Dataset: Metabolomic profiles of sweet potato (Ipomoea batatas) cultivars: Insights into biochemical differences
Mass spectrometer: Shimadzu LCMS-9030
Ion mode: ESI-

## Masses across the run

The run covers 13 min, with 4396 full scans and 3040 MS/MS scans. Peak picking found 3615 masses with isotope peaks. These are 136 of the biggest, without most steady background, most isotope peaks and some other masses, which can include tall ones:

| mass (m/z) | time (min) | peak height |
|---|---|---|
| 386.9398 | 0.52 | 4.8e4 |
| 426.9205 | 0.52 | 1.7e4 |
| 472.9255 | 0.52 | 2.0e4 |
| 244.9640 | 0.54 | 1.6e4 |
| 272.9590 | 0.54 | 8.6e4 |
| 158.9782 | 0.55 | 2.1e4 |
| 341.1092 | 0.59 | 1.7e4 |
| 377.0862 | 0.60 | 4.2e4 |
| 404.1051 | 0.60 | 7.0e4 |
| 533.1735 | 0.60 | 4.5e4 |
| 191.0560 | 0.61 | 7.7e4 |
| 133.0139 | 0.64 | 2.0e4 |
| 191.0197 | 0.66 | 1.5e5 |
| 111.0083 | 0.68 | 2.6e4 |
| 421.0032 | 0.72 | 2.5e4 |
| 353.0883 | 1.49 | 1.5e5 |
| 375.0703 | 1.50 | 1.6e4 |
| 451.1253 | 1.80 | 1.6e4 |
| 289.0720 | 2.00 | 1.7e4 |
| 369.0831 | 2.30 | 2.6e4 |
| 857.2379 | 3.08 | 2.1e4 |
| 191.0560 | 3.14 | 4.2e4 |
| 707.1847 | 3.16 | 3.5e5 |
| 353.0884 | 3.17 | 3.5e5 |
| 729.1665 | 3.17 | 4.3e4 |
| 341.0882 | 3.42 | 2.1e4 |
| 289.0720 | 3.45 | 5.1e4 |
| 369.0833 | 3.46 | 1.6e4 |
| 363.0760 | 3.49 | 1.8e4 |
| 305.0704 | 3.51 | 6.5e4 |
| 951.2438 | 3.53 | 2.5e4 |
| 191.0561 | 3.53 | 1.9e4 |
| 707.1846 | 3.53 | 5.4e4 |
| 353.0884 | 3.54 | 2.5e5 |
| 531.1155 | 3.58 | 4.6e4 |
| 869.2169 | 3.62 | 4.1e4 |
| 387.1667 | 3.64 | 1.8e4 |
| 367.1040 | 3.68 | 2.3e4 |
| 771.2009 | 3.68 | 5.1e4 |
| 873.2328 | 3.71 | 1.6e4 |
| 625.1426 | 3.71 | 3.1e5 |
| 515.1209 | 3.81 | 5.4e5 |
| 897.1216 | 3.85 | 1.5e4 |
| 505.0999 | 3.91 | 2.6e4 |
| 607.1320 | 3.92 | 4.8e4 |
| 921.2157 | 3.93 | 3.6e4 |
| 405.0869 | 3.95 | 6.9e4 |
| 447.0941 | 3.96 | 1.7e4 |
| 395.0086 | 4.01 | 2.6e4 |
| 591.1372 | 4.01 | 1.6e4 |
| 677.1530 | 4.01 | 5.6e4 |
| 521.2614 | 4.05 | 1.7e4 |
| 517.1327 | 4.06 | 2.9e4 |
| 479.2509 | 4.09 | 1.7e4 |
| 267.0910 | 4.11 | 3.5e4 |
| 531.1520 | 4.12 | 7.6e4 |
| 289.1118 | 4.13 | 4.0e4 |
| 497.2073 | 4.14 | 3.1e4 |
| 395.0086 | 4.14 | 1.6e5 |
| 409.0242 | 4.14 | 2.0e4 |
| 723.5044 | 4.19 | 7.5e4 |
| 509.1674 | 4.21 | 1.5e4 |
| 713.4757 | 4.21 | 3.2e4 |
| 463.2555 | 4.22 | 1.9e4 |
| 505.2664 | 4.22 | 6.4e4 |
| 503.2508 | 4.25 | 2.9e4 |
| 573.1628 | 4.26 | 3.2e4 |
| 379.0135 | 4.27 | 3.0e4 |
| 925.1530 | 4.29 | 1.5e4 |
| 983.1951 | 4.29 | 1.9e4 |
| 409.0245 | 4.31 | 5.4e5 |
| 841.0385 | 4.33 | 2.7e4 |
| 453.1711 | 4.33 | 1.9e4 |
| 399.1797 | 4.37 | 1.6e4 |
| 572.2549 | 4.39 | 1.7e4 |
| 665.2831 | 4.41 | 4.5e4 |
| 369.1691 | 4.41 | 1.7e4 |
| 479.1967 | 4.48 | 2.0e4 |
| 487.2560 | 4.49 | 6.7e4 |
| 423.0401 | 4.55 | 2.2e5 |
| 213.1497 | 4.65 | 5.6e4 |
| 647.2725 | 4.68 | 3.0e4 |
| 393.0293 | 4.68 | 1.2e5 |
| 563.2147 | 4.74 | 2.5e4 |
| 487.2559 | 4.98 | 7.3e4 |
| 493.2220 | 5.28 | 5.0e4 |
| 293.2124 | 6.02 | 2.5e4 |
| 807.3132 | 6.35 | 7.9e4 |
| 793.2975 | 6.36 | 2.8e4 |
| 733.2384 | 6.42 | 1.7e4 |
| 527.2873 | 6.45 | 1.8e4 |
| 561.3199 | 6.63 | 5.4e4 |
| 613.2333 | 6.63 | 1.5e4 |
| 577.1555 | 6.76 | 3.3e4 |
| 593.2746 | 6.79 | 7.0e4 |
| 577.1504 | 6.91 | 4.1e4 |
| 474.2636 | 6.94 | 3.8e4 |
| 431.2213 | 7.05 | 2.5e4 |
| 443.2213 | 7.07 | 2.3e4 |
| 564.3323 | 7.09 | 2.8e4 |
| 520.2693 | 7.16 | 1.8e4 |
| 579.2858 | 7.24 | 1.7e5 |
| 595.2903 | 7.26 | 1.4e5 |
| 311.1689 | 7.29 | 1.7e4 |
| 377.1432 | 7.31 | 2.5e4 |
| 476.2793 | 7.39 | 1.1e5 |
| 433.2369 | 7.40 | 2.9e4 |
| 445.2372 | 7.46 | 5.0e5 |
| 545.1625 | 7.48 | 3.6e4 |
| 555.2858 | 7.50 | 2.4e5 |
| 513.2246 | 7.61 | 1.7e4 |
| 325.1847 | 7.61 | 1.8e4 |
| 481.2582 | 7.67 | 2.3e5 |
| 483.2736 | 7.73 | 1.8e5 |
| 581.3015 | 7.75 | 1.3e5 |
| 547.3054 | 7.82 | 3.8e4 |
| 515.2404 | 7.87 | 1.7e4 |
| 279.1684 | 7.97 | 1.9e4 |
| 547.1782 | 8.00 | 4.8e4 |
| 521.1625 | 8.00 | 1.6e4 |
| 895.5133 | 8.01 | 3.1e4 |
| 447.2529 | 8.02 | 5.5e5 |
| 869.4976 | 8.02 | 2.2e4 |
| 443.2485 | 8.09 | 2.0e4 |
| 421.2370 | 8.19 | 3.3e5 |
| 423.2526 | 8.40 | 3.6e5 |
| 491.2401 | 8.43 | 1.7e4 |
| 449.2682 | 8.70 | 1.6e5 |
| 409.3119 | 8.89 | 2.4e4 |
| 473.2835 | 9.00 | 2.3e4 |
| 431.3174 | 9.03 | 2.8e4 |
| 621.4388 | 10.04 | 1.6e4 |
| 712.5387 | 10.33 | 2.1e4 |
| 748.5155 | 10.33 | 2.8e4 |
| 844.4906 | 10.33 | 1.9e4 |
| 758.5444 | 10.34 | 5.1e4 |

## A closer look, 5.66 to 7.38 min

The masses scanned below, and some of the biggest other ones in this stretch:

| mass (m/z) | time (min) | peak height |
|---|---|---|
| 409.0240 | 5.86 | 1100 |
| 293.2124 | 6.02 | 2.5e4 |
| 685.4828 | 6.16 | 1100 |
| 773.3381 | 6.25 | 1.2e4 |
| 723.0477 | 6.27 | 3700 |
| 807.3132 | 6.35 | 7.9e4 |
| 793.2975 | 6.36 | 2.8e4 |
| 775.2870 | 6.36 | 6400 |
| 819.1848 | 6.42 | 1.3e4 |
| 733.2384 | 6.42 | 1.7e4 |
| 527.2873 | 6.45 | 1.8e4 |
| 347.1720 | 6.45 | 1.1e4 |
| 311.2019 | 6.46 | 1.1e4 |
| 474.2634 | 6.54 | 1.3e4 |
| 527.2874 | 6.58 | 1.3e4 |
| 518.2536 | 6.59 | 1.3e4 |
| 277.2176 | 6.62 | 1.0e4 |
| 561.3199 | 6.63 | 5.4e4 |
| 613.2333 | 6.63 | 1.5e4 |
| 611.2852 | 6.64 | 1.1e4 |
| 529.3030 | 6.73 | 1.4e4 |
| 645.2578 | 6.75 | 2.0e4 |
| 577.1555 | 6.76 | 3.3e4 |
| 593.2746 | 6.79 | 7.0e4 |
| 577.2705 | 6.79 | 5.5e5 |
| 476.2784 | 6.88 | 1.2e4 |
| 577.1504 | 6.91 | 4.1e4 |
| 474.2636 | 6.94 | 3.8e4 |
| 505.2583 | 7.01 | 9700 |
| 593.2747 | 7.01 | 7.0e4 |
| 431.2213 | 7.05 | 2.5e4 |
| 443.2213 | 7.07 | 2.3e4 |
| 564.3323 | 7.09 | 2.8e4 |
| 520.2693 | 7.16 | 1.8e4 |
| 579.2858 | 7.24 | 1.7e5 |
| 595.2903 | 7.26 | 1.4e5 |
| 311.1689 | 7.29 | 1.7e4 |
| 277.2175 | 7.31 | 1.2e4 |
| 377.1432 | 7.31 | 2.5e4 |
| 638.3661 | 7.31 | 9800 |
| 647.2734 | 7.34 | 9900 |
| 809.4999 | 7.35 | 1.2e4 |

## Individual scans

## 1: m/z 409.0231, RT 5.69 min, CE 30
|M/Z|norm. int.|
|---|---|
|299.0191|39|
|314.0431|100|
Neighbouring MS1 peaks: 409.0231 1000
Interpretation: Likely formula C17H14O10S ([M-H]-, ion C17H13O10S-).
Peaks:
m/z 314.0431 C16H10O7-•

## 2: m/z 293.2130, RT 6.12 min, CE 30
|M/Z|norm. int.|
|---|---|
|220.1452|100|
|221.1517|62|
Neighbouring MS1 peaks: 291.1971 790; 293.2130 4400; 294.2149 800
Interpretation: Best ion formula, uncertain: C18H29O3-. Possibly formed in the source.

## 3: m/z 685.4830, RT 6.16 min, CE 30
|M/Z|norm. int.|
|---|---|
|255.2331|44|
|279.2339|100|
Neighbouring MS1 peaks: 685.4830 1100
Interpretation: Likely formula C38H71O8P ([M-H]-, ion C38H70O8P-). Class: Glycerophospholipids.
Peaks:
m/z 255.2331 C16H31O2-
m/z 279.2339 C18H31O2-

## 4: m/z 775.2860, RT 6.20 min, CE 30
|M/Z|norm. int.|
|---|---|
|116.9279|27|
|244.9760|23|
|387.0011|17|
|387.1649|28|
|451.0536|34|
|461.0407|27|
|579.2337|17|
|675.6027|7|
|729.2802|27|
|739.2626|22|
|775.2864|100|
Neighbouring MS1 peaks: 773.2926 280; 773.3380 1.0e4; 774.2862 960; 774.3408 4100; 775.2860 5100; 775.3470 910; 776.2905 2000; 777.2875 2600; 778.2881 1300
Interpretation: Neutral losses: 2 H2O to 739.2626, CH2O2 to 729.2802. No confident formula. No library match.

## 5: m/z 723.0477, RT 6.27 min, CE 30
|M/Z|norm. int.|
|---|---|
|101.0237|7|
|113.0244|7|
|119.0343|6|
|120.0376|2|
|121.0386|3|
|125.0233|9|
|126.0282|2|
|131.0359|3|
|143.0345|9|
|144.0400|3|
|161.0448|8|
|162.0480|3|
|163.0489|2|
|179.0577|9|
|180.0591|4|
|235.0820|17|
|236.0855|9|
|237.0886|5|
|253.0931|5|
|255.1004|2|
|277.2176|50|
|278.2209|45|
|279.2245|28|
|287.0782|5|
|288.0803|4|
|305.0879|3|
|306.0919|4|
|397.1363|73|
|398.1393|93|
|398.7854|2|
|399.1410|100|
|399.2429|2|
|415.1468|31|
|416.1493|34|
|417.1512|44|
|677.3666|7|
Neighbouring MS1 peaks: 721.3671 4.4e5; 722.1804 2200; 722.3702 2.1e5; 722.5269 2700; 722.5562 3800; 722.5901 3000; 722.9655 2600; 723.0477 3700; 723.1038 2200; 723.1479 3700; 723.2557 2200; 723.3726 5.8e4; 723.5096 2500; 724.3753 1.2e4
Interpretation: Fragments with one fitting formula: 113.0244 C5H5O3-, 101.0237 C4H5O3-. No confident formula. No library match. The spectrum may be mixed.

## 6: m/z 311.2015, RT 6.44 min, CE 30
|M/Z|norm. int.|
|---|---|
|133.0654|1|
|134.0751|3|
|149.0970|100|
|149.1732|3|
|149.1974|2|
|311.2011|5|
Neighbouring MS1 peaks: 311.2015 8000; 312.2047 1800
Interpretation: Likely formula C21H28O2 ([M-H]-, ion C21H27O2-).
Peaks:
m/z 149.0970 C10H13O-
m/z 311.2011 precursor
Possible structures for C21H28O2 [M-H]- (probability):
2-[(3,5-diethyl-2-hydroxyphenyl)methyl]-4,6-diethylphenol, CCc1cc(CC)c(O)c(Cc2cc(CC)cc(CC)c2O)c1: 0.13
4-tert-butyl-2-[(5-tert-butyl-2-hydroxyphenyl)methyl]phenol, CC(C)(C)c1ccc(O)c(Cc2cc(C(C)(C)C)ccc2O)c1: 0.06
Cc1ccc(C(C)C)c(O)c1Cc1c(C)ccc(C(C)C)c1O: 0.05
none of these: 0.76

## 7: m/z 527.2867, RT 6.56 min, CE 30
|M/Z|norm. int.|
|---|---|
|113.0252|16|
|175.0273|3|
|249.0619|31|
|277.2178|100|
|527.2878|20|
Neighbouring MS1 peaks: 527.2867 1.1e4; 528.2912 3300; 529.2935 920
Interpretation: The ion is C27H43O10-.
Peaks:
m/z 113.0252 C5H5O3-
m/z 249.0619 C9H13O8-
m/z 277.2178 C18H29O2-
m/z 527.2878 precursor

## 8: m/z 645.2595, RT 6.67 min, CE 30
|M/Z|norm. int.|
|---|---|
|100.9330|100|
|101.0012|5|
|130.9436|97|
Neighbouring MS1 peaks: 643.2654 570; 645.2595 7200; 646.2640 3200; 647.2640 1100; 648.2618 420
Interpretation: Best ion formula, uncertain: C28H46NaO13S-. Another ion of the same compound would help confirm this. Some main peaks are unassigned, so the spectrum may be mixed.

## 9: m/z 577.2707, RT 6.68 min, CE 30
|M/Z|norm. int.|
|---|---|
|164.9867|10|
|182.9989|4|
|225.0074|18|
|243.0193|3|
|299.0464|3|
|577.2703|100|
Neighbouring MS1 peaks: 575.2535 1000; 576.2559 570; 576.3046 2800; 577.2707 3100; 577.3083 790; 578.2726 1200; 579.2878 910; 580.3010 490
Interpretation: A weak lead: SQMG 18:3, C27H46O11S, [M-H]-.
Peaks:
m/z 164.9867 C4H5O5S-
m/z 225.0074 C6H9O7S-
m/z 577.2703 precursor

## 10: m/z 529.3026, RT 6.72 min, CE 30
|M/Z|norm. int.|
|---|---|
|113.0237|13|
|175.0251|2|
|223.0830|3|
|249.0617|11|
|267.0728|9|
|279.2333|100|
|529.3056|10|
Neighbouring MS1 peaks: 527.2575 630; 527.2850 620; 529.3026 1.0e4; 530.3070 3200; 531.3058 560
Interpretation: Likely formula C27H46O10 ([M-H]-, ion C27H45O10-).
Peaks:
m/z 113.0237 C5H5O3-
m/z 249.0617 C9H13O8-
m/z 267.0728 C9H15O9-
m/z 279.2333 C18H31O2-
m/z 529.3056 precursor
Possible structures for C27H46O10 [M-H]- (probability):
CCCCCC=CCC=CCCCCCCCC(=O)OCC(O)COC1OC(C(=O)O)C(O)C(O)C1O: 0.16
none of these: 0.84

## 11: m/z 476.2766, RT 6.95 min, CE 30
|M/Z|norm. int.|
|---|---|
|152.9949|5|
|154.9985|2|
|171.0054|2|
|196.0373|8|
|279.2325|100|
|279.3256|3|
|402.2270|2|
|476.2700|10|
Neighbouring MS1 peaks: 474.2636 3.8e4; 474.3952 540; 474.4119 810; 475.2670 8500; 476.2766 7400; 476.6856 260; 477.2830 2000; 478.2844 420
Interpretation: LPE 18:2, C23H44NO7P, [M-H]-; lysophosphatidylethanolamine by its class-specific fragments.
Peaks:
m/z 152.9949 C3H6O5P-
m/z 196.0373 C5H11NO5P-
m/z 279.2325 C18H31O2-

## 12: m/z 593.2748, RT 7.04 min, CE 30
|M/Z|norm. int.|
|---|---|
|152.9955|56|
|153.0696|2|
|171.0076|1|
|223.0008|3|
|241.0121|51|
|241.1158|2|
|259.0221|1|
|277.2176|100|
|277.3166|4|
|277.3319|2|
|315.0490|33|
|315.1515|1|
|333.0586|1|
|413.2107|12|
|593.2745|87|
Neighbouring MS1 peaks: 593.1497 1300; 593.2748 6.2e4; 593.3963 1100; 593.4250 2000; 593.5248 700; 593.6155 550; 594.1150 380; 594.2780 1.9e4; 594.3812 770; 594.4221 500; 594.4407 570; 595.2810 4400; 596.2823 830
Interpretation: LPI 18:3, C27H47O12P, [M-H]-; lysophosphatidylinositol by its class-specific fragments.
Peaks:
m/z 152.9955 C3H6O5P-
m/z 241.0121 C6H10O8P-
m/z 277.2176 C18H29O2-
m/z 315.0490 C9H16O10P-
m/z 413.2107 C21H34O6P-
m/z 593.2745 precursor

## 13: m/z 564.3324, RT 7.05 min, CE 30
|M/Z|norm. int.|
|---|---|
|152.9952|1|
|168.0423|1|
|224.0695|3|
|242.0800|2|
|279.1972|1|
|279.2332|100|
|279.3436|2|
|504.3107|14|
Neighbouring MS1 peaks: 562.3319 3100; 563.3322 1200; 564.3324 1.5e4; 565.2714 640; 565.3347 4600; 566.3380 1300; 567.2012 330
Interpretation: LPC 18:2, C26H50NO7P, [M+HCOO]-; lysophosphatidylcholine by its class-specific fragments.
Peaks:
m/z 279.2332 C18H31O2-
m/z 504.3107 C25H47NO7P-

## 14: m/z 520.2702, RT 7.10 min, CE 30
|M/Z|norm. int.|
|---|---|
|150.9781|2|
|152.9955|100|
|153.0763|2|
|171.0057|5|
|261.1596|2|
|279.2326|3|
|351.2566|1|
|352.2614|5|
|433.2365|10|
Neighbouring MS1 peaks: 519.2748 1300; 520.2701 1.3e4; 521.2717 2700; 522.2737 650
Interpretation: The ion is C24H43NO9P-.
Peaks:
m/z 152.9955 C3H6O5P-
m/z 171.0057 C3H8O6P-
m/z 352.2614 C17H39NO4P-
m/z 433.2365 C21H38O7P-

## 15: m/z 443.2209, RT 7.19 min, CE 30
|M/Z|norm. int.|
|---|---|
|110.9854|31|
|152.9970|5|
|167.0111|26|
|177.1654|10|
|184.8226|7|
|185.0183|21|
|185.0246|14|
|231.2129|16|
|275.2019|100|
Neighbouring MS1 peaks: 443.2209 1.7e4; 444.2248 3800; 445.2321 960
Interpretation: The ion is C22H36O7P-.
Peaks:
m/z 110.9854 CH4O4P-
m/z 167.0111 C4H8O5P-
m/z 177.1654 C13H21-
m/z 275.2019 C18H27O2-

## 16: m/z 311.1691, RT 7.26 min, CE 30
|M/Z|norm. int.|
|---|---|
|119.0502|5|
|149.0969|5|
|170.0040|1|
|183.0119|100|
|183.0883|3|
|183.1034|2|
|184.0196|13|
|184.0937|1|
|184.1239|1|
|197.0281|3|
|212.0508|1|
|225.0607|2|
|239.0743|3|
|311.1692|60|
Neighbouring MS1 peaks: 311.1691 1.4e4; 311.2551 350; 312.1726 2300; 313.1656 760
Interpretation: Likely formula C17H28O3S ([M-H]-, ion C17H27O3S-). Class: Benzene and substituted derivatives.
Peaks:
m/z 119.0502 C8H7O-
m/z 149.0969 C10H13O-
m/z 183.0119 C8H7O3S-
m/z 184.0196 C8H8O3S-•
m/z 311.1692 precursor
Possible structures for C17H28O3S [M-H]- (probability):
4-undecan-3-ylbenzenesulfonic acid, CCCCCCCCC(CC)c1ccc(S(=O)(=O)O)cc1: 0.13
4-undecan-6-ylbenzenesulfonic acid, CCCCCC(CCCCC)c1ccc(S(=O)(=O)O)cc1: 0.11
C11-LAS, CCCCCCC(CCCC)c1ccc(S(=O)(=O)O)cc1: 0.07
4-undecan-2-ylbenzenesulfonic acid, CCCCCCCCCC(C)c1ccc(S(=O)(=O)O)cc1: 0.07
none of these: 0.62

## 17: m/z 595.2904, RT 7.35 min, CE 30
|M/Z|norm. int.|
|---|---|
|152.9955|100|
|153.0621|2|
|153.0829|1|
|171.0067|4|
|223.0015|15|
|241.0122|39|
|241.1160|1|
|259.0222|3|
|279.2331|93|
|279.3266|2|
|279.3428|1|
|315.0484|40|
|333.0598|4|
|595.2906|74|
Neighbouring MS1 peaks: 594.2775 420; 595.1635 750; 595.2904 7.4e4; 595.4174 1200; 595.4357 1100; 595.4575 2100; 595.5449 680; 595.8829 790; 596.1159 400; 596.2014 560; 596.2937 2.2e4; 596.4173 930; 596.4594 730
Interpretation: LPI 18:2, C27H49O12P, [M-H]-; lysophosphatidylinositol by its class-specific fragments.
Peaks:
m/z 152.9955 C3H6O5P-
m/z 223.0015 C6H8O7P-
m/z 241.0122 C6H10O8P-
m/z 279.2331 C18H31O2-
m/z 315.0484 C9H16O10P-
m/z 595.2906 precursor

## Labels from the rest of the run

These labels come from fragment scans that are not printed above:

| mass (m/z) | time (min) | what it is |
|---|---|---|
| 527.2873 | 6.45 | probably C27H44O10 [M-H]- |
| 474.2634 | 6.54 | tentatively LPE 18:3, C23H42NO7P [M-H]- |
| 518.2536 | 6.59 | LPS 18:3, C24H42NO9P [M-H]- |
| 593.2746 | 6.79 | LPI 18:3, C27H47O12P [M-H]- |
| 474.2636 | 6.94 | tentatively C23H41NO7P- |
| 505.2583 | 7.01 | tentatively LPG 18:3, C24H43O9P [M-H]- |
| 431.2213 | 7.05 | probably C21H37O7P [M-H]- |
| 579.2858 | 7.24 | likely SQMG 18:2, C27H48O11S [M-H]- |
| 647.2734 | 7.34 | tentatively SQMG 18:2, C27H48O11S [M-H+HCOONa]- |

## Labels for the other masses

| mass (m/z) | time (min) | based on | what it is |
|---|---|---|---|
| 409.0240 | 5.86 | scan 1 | probably C17H14O10S [M-H]- |
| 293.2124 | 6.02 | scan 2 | tentatively C18H29O3- |
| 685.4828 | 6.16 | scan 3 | probably C38H71O8P [M-H]- |
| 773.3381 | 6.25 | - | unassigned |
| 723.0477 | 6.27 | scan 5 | unassigned |
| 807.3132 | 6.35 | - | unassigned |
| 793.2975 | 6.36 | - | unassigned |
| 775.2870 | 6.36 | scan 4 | unassigned |
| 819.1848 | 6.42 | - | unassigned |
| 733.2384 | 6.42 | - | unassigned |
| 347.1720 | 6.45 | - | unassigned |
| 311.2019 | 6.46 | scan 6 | probably C21H28O2 [M-H]- |
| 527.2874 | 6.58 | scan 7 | C27H43O10- |
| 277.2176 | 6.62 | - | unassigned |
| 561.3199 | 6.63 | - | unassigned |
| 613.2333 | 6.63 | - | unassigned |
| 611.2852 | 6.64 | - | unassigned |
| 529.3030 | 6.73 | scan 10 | probably C27H46O10 [M-H]- |
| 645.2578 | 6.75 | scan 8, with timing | probably [M-H+HCOONa]- of the molecule that gives 577.2705 (tentatively SQMG 18:3) |
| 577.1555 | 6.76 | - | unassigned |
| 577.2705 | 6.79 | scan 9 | tentatively SQMG 18:3, C27H46O11S [M-H]- |
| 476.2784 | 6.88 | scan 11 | LPE 18:2, C23H44NO7P [M-H]- |
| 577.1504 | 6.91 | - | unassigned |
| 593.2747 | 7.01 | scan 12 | LPI 18:3, C27H47O12P [M-H]- |
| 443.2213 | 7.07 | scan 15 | C22H36O7P- |
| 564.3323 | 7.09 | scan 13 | LPC 18:2, C26H50NO7P [M+HCOO]- |
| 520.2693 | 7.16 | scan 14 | C24H43NO9P- |
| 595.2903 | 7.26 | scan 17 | LPI 18:2, C27H49O12P [M-H]- |
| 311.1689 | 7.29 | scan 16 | probably C17H28O3S [M-H]- |
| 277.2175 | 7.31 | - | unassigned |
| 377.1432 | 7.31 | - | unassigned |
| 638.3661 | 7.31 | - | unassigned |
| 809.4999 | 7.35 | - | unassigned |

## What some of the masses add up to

- At 6.79 min, 2 masses probably come from one molecule, tentatively SQMG 18:3 (C27H46O11S): 577.2705 [M-H]- and 645.2578 [M-H+HCOONa]-.